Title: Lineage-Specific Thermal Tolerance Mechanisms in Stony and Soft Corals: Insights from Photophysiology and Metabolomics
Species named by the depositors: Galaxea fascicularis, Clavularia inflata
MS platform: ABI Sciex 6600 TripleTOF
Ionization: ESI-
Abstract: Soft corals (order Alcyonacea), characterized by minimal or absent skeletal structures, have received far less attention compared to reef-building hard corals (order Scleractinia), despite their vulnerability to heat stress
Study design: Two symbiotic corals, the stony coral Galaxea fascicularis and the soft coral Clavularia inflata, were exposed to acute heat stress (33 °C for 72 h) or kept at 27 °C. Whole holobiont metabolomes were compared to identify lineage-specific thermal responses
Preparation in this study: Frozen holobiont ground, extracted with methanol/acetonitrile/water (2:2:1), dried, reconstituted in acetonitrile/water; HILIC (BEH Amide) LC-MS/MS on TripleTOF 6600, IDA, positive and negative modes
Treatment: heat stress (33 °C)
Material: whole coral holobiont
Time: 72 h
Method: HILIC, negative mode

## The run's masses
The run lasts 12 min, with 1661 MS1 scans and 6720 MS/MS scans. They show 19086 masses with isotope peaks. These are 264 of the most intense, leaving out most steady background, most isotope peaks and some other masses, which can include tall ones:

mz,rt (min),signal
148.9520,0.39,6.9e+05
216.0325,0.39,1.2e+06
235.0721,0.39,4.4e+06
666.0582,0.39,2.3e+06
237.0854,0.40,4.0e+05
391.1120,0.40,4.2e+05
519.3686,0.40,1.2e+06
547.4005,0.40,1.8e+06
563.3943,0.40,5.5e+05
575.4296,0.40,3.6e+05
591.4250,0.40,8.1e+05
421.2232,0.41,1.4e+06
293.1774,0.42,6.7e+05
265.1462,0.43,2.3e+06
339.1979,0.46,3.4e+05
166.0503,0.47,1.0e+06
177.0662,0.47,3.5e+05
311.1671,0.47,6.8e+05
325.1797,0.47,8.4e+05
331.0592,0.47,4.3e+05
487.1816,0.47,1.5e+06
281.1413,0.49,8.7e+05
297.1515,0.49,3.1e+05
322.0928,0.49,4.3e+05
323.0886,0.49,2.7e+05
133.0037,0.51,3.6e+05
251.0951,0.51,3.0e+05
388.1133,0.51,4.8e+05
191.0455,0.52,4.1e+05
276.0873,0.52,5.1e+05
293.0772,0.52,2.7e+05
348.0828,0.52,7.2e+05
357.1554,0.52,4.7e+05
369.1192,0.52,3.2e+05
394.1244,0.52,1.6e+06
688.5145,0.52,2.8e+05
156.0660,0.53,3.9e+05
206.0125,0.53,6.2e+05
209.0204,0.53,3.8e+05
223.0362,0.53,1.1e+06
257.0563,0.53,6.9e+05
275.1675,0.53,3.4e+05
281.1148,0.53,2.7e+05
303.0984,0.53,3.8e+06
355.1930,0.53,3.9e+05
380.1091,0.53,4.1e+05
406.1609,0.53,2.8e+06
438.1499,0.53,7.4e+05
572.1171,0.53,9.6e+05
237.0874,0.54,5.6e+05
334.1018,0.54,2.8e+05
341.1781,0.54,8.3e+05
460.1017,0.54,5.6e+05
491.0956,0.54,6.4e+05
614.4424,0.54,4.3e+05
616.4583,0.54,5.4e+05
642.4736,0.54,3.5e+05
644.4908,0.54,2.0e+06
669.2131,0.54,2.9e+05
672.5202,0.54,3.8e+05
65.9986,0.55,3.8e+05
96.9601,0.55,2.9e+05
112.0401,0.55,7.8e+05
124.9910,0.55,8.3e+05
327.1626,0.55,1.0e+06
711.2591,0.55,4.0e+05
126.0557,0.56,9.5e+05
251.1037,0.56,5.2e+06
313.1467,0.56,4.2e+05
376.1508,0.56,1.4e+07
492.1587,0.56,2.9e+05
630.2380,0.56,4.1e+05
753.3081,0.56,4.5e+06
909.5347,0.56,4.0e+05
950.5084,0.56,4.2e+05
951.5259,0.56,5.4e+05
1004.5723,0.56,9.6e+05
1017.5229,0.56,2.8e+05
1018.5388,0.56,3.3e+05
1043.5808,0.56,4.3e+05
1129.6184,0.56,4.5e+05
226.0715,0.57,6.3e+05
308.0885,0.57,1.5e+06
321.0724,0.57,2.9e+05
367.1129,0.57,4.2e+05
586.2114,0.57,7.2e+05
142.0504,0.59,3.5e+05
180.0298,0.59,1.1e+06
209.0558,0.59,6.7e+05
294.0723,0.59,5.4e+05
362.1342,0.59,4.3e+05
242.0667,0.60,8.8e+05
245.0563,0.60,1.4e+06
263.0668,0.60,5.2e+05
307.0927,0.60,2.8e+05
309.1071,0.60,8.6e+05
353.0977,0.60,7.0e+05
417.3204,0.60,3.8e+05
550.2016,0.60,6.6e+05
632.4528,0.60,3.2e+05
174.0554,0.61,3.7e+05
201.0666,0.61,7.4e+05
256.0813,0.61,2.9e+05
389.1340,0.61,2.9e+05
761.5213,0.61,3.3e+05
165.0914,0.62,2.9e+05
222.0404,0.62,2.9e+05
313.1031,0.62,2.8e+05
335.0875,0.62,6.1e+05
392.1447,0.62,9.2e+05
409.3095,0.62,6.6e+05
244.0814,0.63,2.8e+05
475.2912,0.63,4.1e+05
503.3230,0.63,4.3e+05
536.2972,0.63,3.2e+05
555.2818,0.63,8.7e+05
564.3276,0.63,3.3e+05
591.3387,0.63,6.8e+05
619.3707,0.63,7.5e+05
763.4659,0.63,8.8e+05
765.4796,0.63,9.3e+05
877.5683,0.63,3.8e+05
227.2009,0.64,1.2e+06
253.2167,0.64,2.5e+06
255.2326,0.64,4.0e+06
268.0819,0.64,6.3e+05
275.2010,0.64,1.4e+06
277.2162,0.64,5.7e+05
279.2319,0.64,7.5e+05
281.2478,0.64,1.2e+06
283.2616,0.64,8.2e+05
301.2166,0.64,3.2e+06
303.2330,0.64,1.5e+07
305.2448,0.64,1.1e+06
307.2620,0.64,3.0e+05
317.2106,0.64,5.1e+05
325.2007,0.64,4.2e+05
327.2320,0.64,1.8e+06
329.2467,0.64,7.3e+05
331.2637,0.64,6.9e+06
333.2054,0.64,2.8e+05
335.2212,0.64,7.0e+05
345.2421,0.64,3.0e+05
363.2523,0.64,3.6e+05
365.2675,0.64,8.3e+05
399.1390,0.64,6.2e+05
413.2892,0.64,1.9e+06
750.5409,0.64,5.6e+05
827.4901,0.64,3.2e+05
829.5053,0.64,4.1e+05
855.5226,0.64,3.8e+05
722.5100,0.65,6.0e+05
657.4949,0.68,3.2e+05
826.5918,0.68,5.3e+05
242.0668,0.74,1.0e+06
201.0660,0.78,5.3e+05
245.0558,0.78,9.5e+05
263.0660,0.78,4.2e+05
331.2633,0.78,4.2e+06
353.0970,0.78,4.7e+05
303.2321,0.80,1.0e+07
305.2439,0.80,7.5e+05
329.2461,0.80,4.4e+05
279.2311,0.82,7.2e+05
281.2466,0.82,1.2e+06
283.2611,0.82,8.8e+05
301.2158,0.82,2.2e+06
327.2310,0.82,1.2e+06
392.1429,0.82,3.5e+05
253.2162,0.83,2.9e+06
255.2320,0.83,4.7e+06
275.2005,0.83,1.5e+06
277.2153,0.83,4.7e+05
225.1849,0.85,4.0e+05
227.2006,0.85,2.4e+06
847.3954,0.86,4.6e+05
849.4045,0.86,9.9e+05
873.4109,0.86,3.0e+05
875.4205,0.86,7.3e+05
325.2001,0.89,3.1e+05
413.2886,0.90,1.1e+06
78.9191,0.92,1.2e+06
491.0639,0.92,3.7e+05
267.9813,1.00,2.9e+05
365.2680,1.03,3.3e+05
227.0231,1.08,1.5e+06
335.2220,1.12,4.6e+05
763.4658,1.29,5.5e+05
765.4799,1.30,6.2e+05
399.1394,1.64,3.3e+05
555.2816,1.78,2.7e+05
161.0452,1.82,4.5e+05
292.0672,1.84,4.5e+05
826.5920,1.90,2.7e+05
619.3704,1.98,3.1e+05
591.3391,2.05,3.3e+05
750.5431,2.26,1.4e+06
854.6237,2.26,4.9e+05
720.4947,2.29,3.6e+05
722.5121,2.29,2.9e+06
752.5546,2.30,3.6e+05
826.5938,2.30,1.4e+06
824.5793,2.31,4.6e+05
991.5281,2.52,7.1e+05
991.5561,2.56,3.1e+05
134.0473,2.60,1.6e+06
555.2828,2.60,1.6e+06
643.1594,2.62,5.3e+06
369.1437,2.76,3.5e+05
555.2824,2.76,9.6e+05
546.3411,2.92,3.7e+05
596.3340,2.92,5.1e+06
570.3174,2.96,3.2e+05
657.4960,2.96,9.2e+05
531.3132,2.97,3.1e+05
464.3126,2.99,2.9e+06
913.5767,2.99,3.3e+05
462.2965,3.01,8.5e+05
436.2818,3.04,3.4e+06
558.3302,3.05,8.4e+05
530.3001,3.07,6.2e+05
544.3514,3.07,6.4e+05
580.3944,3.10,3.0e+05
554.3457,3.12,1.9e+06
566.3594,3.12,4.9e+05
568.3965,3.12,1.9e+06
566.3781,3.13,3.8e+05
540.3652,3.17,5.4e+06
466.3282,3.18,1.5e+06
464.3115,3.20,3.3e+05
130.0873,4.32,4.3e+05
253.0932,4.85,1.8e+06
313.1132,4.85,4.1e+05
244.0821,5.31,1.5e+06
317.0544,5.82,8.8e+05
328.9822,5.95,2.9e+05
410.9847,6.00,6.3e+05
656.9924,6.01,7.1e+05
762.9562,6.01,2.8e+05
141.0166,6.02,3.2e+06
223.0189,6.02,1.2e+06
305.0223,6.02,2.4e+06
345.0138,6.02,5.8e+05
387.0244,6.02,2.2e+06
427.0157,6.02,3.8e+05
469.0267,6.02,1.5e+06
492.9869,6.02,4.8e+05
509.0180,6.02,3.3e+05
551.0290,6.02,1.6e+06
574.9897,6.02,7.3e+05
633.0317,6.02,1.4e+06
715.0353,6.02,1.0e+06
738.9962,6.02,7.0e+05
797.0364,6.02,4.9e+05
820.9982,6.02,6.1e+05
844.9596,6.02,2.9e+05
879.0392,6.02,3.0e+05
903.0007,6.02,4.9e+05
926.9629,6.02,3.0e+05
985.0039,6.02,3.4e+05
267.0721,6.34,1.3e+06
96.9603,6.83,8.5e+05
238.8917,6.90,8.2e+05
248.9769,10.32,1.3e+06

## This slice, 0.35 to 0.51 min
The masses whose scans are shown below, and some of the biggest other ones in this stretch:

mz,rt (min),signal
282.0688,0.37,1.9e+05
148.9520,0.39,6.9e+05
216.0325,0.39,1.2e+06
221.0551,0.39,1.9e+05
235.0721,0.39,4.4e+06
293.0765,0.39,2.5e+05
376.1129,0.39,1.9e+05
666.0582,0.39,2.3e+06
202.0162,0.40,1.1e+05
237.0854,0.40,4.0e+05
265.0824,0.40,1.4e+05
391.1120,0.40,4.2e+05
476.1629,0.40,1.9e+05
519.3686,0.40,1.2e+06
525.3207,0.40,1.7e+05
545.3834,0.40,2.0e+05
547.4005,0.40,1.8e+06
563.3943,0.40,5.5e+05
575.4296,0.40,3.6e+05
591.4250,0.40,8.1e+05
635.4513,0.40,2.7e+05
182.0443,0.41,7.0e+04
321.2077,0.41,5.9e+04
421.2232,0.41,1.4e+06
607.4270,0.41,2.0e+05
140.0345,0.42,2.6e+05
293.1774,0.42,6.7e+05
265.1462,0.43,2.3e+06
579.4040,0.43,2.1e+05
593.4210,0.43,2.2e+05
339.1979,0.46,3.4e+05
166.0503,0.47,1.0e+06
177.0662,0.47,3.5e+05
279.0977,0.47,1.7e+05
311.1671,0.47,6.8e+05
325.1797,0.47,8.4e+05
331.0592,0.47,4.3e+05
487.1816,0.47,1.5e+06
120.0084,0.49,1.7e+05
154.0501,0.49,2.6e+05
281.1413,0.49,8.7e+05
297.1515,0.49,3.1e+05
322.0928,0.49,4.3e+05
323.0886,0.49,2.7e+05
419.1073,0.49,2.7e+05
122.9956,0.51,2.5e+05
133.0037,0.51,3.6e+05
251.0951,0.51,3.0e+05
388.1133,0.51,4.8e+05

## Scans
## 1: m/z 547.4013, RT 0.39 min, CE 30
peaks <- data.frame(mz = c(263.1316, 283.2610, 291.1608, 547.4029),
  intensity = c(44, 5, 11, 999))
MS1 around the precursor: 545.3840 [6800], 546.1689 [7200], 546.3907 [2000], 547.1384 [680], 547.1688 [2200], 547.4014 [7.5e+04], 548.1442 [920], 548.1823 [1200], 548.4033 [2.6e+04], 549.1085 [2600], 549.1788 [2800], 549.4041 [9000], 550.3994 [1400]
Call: Ion formula probably C33H55O6-. (p = 0.61).
Peak assignments:
- 263.1316: C15H19O4-
- 283.2610: C18H35O2-
- 291.1608: C17H23O4-
- 547.4029: C33H55O6- precursor
Ranked candidates for C33H56O6 [M-H]-:
- 3-(2,3,5,6-tetrahexoxyphenyl)prop-2-enoic acid, CCCCCCOc1cc(OCCCCCC)c(OCCCCCC)c(C=CC(=O)O)c1OCCCCCC 0.37
- not listed 0.63

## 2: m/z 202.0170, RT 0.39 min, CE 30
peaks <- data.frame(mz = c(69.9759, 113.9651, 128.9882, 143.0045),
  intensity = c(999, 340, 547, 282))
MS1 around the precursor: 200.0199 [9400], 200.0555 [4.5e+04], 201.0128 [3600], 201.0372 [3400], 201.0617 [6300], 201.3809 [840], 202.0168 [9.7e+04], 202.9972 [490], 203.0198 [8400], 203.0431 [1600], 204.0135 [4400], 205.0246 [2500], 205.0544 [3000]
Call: C7H8NO4S-; most likely C7H9NO4S as [M-H]-. No structure assigned. (p = 0.86).
Peak assignments:
- 69.9759: C2NS-
- 113.9651: C3NO2S- (C4H8O2 lost)

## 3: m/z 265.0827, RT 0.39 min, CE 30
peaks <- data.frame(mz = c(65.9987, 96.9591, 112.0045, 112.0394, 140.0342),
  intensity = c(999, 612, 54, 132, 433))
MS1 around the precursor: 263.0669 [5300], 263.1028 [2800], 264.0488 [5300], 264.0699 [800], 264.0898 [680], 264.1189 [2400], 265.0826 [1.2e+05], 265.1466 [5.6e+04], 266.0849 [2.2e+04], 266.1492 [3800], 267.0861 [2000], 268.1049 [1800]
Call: Ion formula probably C12H13N2O5-. Another ion of the same compound would help confirm this. (p = 0.78).
Peak assignments:
- 65.9987: C3NO-
- 112.0045: C4H2NO3-
- 112.0394: C5H6NO2-
- 140.0342: C6H6NO3-

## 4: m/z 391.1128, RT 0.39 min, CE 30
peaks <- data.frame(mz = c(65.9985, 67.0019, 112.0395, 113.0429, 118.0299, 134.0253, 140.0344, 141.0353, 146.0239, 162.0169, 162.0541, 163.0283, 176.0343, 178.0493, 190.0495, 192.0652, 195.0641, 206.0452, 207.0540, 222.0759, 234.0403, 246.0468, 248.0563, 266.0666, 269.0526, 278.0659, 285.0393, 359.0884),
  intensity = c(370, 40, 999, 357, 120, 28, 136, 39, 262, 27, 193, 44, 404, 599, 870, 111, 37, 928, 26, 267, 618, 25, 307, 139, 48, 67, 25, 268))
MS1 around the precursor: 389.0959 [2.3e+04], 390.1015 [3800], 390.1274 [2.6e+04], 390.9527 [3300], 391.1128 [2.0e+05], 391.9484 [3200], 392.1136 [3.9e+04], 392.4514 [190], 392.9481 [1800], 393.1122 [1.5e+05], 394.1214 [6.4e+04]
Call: C18H19N2O8-; most likely C18H20N2O8 as [M-H]-. No structure assigned. (p = 0.79).
Peak assignments:
- 65.9985: C3NO-
- 112.0395: C5H6NO2-
- 118.0299: C7H4NO-
- 140.0344: C6H6NO3-
- 176.0343: C9H6NO3-
- 178.0493: C9H8NO3-
- 190.0495: C10H8NO3-
- 192.0652: C10H10NO3-
- 206.0452: C10H8NO4-
- 222.0759: C11H12NO4-
- 234.0403: C11H8NO5-
- 248.0563: C12H10NO5-
- 266.0666: C12H12NO6-
- 278.0659: C13H12NO6-
- 359.0884: C17H15N2O7- (CH4O lost)

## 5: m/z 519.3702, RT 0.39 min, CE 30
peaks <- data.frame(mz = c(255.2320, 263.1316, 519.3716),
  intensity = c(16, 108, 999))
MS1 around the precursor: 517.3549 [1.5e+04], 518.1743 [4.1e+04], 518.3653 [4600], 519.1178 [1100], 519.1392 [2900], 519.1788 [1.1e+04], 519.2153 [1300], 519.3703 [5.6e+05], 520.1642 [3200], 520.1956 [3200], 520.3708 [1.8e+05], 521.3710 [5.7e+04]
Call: Composition C31H51O6-; not identified further. This scan alone may not settle the call. (p = 0.95).
Peak assignments:
- 255.2320: C16H31O2-
- 263.1316: C15H19O4-
- 519.3716: C31H51O6- precursor

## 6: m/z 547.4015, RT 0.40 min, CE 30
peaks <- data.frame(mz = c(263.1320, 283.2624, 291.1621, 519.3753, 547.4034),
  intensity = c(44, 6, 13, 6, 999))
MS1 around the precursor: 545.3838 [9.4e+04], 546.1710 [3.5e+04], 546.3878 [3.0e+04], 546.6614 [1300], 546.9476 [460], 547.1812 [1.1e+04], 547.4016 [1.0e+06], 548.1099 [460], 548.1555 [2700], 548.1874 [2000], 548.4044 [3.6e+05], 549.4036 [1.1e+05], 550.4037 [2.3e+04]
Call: Ion formula probably C33H55O6-. (p = 0.85).
Peak assignments:
- 263.1320: C15H19O4-
- 283.2624: C18H35O2-
- 291.1621: C17H23O4-
- 519.3753: C31H51O6- (C2H4 lost)
- 547.4034: C33H55O6- precursor

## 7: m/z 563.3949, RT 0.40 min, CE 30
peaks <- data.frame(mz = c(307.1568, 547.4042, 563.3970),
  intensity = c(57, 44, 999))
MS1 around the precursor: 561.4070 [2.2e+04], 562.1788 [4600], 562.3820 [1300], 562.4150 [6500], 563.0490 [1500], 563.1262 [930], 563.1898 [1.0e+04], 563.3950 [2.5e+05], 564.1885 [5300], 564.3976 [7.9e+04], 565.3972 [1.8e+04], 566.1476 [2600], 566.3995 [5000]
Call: Ion formula probably C33H55O7-. Another ion of the same compound would help confirm this. (p = 0.76).
Peak assignments:
- 307.1568: C17H23O5-
- 563.3970: C33H55O7- precursor

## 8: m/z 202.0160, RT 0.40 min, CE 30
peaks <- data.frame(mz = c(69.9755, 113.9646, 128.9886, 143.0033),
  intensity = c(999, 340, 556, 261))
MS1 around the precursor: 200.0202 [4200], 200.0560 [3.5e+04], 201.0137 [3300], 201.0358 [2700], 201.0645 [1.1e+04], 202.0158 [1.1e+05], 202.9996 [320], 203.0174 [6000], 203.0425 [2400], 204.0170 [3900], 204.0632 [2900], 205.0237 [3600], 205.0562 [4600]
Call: C7H8NO4S-; most likely C7H9NO4S as [M-H]-. No structure assigned. (p = 0.86).
Peak assignments:
- 69.9755: C2NS-
- 113.9646: C3NO2S- (C4H8O2 lost)

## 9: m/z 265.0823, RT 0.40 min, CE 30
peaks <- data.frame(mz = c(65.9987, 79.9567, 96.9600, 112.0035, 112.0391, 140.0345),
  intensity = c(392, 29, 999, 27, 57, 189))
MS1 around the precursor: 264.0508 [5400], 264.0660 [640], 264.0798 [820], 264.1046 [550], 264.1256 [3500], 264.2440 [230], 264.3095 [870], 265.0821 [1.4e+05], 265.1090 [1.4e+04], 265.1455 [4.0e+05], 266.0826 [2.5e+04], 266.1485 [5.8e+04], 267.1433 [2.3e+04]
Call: Ion formula probably C12H13N2O5-. Another ion of the same compound would help confirm this. The spectrum may be mixed.

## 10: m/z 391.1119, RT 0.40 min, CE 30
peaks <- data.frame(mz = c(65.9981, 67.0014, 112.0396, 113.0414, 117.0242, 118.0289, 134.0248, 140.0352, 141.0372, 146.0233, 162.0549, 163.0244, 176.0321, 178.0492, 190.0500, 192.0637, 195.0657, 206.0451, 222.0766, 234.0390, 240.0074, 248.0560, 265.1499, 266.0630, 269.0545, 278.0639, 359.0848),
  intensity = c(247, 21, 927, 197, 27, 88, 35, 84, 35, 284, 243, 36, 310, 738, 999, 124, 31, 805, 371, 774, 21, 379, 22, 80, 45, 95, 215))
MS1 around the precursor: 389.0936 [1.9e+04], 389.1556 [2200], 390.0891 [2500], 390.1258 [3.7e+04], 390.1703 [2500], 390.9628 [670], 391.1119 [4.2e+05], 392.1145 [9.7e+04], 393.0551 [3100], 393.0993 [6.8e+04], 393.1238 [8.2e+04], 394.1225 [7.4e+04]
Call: C18H19N2O8-; most likely C18H20N2O8 as [M-H]-. No structure assigned. (p = 0.79).
Peak assignments:
- 65.9981: C3NO-
- 112.0396: C5H6NO2-
- 118.0289: C7H4NO-
- 140.0352: C6H6NO3-
- 162.0549: C9H8NO2-
- 178.0492: C9H8NO3-
- 190.0500: C10H8NO3-
- 206.0451: C10H8NO4-
- 222.0766: C11H12NO4-
- 234.0390: C11H8NO5-
- 248.0560: C12H10NO5-
- 278.0639: C13H12NO6-
- 359.0848: C17H15N2O7- (CH4O lost)

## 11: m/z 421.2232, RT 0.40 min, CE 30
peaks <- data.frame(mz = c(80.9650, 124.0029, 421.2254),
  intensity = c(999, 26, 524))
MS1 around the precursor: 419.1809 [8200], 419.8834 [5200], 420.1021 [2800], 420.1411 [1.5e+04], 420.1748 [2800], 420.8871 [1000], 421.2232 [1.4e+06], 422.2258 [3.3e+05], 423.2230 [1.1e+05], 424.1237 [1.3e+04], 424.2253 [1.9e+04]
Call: Ion formula probably C20H37O7S-. (p = 0.52).
Peak assignments:
- 80.9650: HO3S-
- 421.2254: C20H37O7S- precursor
Ranked candidates for C20H38O7S [M-H]-:
- Docusate, CCCCC(CC)COC(=O)CC(C(=O)OCC(CC)CCCC)S(=O)(=O)O 0.21
- 1,4-dioctoxy-1,4-dioxobutane-2-sulfonic acid, CCCCCCCCOC(=O)CC(C(=O)OCCCCCCCC)S(=O)(=O)O 0.06
- not listed 0.73

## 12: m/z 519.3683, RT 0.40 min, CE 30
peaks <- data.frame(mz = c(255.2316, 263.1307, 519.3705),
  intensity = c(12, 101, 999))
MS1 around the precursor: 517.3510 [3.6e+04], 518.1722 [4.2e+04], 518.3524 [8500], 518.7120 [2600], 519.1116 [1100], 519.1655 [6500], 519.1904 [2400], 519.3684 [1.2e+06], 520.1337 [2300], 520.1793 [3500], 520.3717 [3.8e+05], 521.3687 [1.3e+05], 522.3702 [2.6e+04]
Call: Composition C31H51O6-; not identified further. This scan alone may not settle the call. (p = 0.95).
Peak assignments:
- 255.2316: C16H31O2-
- 263.1307: C15H19O4-
- 519.3705: C31H51O6- precursor

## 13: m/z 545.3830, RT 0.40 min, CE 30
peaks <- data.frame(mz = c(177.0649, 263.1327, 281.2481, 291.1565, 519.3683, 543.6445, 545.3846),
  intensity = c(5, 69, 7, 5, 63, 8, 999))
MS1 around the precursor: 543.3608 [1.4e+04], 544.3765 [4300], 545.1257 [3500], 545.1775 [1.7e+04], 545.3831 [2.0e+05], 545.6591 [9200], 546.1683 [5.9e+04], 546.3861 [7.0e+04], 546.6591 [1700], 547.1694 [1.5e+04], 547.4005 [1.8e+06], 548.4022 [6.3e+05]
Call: Ion formula probably C33H53O6-. This scan alone may not settle the call.

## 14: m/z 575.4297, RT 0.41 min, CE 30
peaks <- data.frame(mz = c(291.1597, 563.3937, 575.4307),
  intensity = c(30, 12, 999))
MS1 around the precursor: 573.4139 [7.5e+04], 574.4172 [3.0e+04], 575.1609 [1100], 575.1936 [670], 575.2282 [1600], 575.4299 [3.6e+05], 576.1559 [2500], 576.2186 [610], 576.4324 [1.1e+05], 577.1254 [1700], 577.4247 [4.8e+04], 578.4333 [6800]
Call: Ion formula probably C35H59O6-. Another ion of the same compound would help confirm this. (p = 0.76).
Peak assignments:
- 291.1597: C17H23O4-
- 575.4307: C35H59O6- precursor

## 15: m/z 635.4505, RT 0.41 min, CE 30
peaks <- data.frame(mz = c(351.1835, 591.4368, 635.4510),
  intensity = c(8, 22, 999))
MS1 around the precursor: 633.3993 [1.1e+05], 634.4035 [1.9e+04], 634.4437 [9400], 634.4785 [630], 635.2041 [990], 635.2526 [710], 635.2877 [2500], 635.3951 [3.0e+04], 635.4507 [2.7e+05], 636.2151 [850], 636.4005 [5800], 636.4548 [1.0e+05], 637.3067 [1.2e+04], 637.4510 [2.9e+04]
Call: Ion formula probably C37H63O8-. Another ion of the same compound would help confirm this.

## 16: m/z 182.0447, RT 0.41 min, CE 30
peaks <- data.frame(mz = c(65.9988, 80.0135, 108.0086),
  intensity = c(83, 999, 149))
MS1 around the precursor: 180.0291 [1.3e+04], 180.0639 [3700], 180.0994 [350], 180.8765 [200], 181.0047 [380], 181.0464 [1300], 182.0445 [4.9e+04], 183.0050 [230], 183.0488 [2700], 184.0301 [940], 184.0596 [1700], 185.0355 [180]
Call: Composition C8H8NO4-; not identified further. (p = 0.98).
Peak assignments:
- 65.9988: C3NO-
- 80.0135: C4H2NO-

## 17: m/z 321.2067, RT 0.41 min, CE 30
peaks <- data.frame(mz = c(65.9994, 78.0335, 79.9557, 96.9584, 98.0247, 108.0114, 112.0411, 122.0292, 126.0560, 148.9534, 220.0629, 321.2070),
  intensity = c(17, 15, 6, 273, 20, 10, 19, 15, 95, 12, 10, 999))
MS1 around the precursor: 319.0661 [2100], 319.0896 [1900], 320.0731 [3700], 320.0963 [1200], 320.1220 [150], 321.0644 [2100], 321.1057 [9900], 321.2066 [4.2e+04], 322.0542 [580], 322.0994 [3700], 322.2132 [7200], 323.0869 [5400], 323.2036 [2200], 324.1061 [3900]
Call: Tentatively Hexadecyl sulfate, CCCCCCCCCCCCCCCCOS(=O)(=O)O or a related isomer (C16H34O4S, [M-H]-). This scan alone may not settle the call. (p = 0.52).
Peak assignments:
- 96.9584: HO4S-
- 321.2070: C16H33O4S- precursor
Ranked candidates for C16H34O4S [M-H]-:
- Hexadecyl sulfate, CCCCCCCCCCCCCCCCOS(=O)(=O)O 0.32
- 2-hexyldecyl hydrogen sulfate, CCCCCCCCC(CCCCCC)COS(=O)(=O)O 0.04
- 13-methylpentadecyl hydrogen sulfate, CCC(C)CCCCCCCCCCCCOS(=O)(=O)O 0.03
- 8-methylpentadecyl hydrogen sulfate, CCCCCCCC(C)CCCCCCCOS(=O)(=O)O 0.03
- 4-methylpentadecyl hydrogen sulfate, CCCCCCCCCCCC(C)CCCOS(=O)(=O)O 0.03
- not listed 0.55

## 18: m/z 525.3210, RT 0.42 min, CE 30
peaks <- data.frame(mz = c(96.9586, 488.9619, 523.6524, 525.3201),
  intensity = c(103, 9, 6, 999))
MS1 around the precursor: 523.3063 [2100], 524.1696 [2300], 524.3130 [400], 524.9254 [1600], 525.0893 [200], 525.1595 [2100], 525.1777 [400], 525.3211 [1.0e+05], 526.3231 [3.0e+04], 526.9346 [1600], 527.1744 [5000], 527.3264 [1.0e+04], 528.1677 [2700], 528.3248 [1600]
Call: Ion formula probably C29H49O6S-. Another ion of the same compound would help confirm this. (p = 0.63).
Peak assignments:
- 96.9586: HO4S-
- 525.3201: C29H49O6S- precursor

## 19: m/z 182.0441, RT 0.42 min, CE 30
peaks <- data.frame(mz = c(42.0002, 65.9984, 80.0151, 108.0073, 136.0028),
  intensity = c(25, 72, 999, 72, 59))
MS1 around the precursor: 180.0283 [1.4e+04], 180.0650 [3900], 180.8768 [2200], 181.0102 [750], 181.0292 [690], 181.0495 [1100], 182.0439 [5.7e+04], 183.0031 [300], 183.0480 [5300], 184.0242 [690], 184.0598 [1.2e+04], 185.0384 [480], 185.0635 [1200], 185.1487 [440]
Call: C8H8NO4-; most likely C8H9NO4 as [M-H]-. No structure assigned. (p = 0.96).
Peak assignments:
- 65.9984: C3NO-
- 80.0151: C4H2NO-

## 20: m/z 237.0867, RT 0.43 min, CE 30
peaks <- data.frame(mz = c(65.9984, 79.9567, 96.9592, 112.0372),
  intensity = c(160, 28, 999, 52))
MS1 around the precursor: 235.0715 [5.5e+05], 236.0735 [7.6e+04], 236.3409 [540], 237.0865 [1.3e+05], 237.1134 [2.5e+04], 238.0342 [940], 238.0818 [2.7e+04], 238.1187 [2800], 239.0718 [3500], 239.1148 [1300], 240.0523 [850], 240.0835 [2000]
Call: Composition C11H13N2O4-; not identified further. This scan alone may not settle the call. Much of the strong signal is not assigned to this ion.

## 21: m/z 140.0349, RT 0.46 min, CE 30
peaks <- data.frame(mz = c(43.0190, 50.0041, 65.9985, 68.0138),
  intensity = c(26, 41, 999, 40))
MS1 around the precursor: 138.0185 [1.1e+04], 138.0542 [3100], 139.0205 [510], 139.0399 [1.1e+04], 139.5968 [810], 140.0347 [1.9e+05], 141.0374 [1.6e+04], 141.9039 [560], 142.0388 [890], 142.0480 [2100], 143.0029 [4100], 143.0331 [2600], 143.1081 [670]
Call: Appears at about the same time as scan 4, whose fragments include this mass, so it may be a piece formed before the scan. From this scan alone: Composition C6H6NO3-; not identified further. (p = 0.99).
Peak assignments:
- 50.0041: C3N- (C3H6O3 lost)
- 65.9985: C3NO- (C3H6O2 lost)

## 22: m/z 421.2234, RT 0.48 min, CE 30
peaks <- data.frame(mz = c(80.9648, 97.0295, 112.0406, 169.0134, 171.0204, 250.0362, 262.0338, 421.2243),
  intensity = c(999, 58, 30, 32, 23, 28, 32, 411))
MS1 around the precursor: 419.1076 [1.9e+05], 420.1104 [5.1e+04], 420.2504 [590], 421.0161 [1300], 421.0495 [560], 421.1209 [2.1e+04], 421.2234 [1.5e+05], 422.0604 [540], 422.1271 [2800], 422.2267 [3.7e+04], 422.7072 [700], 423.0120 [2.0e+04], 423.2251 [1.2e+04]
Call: C20H37O7S-; most likely C20H38O7S as [M-H]-. No structure assigned. (p = 0.93). Likely class: Fatty Acyls. This scan alone may not settle the call.
Peak assignments:
- 80.9648: HO3S-
- 97.0295: C5H5O2-
- 421.2243: C20H37O7S- precursor

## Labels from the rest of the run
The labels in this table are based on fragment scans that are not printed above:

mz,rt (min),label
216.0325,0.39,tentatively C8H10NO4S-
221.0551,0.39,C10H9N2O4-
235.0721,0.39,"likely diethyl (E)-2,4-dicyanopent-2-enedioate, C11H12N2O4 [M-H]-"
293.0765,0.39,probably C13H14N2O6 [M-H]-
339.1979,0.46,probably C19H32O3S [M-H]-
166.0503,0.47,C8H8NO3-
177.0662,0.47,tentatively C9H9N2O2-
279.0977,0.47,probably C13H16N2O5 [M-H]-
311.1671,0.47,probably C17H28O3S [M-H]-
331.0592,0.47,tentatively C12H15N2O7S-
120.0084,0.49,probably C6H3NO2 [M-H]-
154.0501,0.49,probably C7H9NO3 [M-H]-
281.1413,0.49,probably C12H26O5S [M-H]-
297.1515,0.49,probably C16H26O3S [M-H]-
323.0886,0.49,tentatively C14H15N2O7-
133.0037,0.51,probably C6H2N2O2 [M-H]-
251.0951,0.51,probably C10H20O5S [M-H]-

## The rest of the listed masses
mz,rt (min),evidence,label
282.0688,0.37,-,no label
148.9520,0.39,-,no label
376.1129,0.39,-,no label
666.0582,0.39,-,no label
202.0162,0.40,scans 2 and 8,probably C7H9NO4S [M-H]-
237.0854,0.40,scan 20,probably C11H13N2O4- (the spectrum may be mixed)
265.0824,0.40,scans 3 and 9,tentatively C12H13N2O5-
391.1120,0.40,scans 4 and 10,probably C18H20N2O8 [M-H]-
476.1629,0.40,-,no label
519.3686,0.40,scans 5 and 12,probably C31H51O6-
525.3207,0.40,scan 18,tentatively C29H49O6S-
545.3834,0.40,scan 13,tentatively C33H53O6-
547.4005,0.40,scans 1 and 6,tentatively C33H55O6-
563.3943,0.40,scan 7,tentatively C33H55O7-
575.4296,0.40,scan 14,tentatively C35H59O6-
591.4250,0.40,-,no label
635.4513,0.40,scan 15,tentatively C37H63O8-
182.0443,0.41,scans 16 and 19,probably C8H9NO4 [M-H]-
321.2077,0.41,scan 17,"tentatively Hexadecyl sulfate or an isomer, C16H34O4S [M-H]-, usually a lab contaminant"
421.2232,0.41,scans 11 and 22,probably C20H38O7S [M-H]-
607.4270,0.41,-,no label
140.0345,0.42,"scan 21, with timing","C6H6NO3-, probably an in-source fragment of the molecule that gives 391.1120 (C18H20N2O8)"
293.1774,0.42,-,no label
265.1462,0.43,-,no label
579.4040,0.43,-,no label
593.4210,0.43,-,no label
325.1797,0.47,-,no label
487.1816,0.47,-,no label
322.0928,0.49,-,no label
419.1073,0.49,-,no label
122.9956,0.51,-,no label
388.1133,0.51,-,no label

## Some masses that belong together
- At 0.40 min, 2 masses probably come from one molecule, C18H20N2O8: 391.1120 [M-H]- and 140.0345 fragment.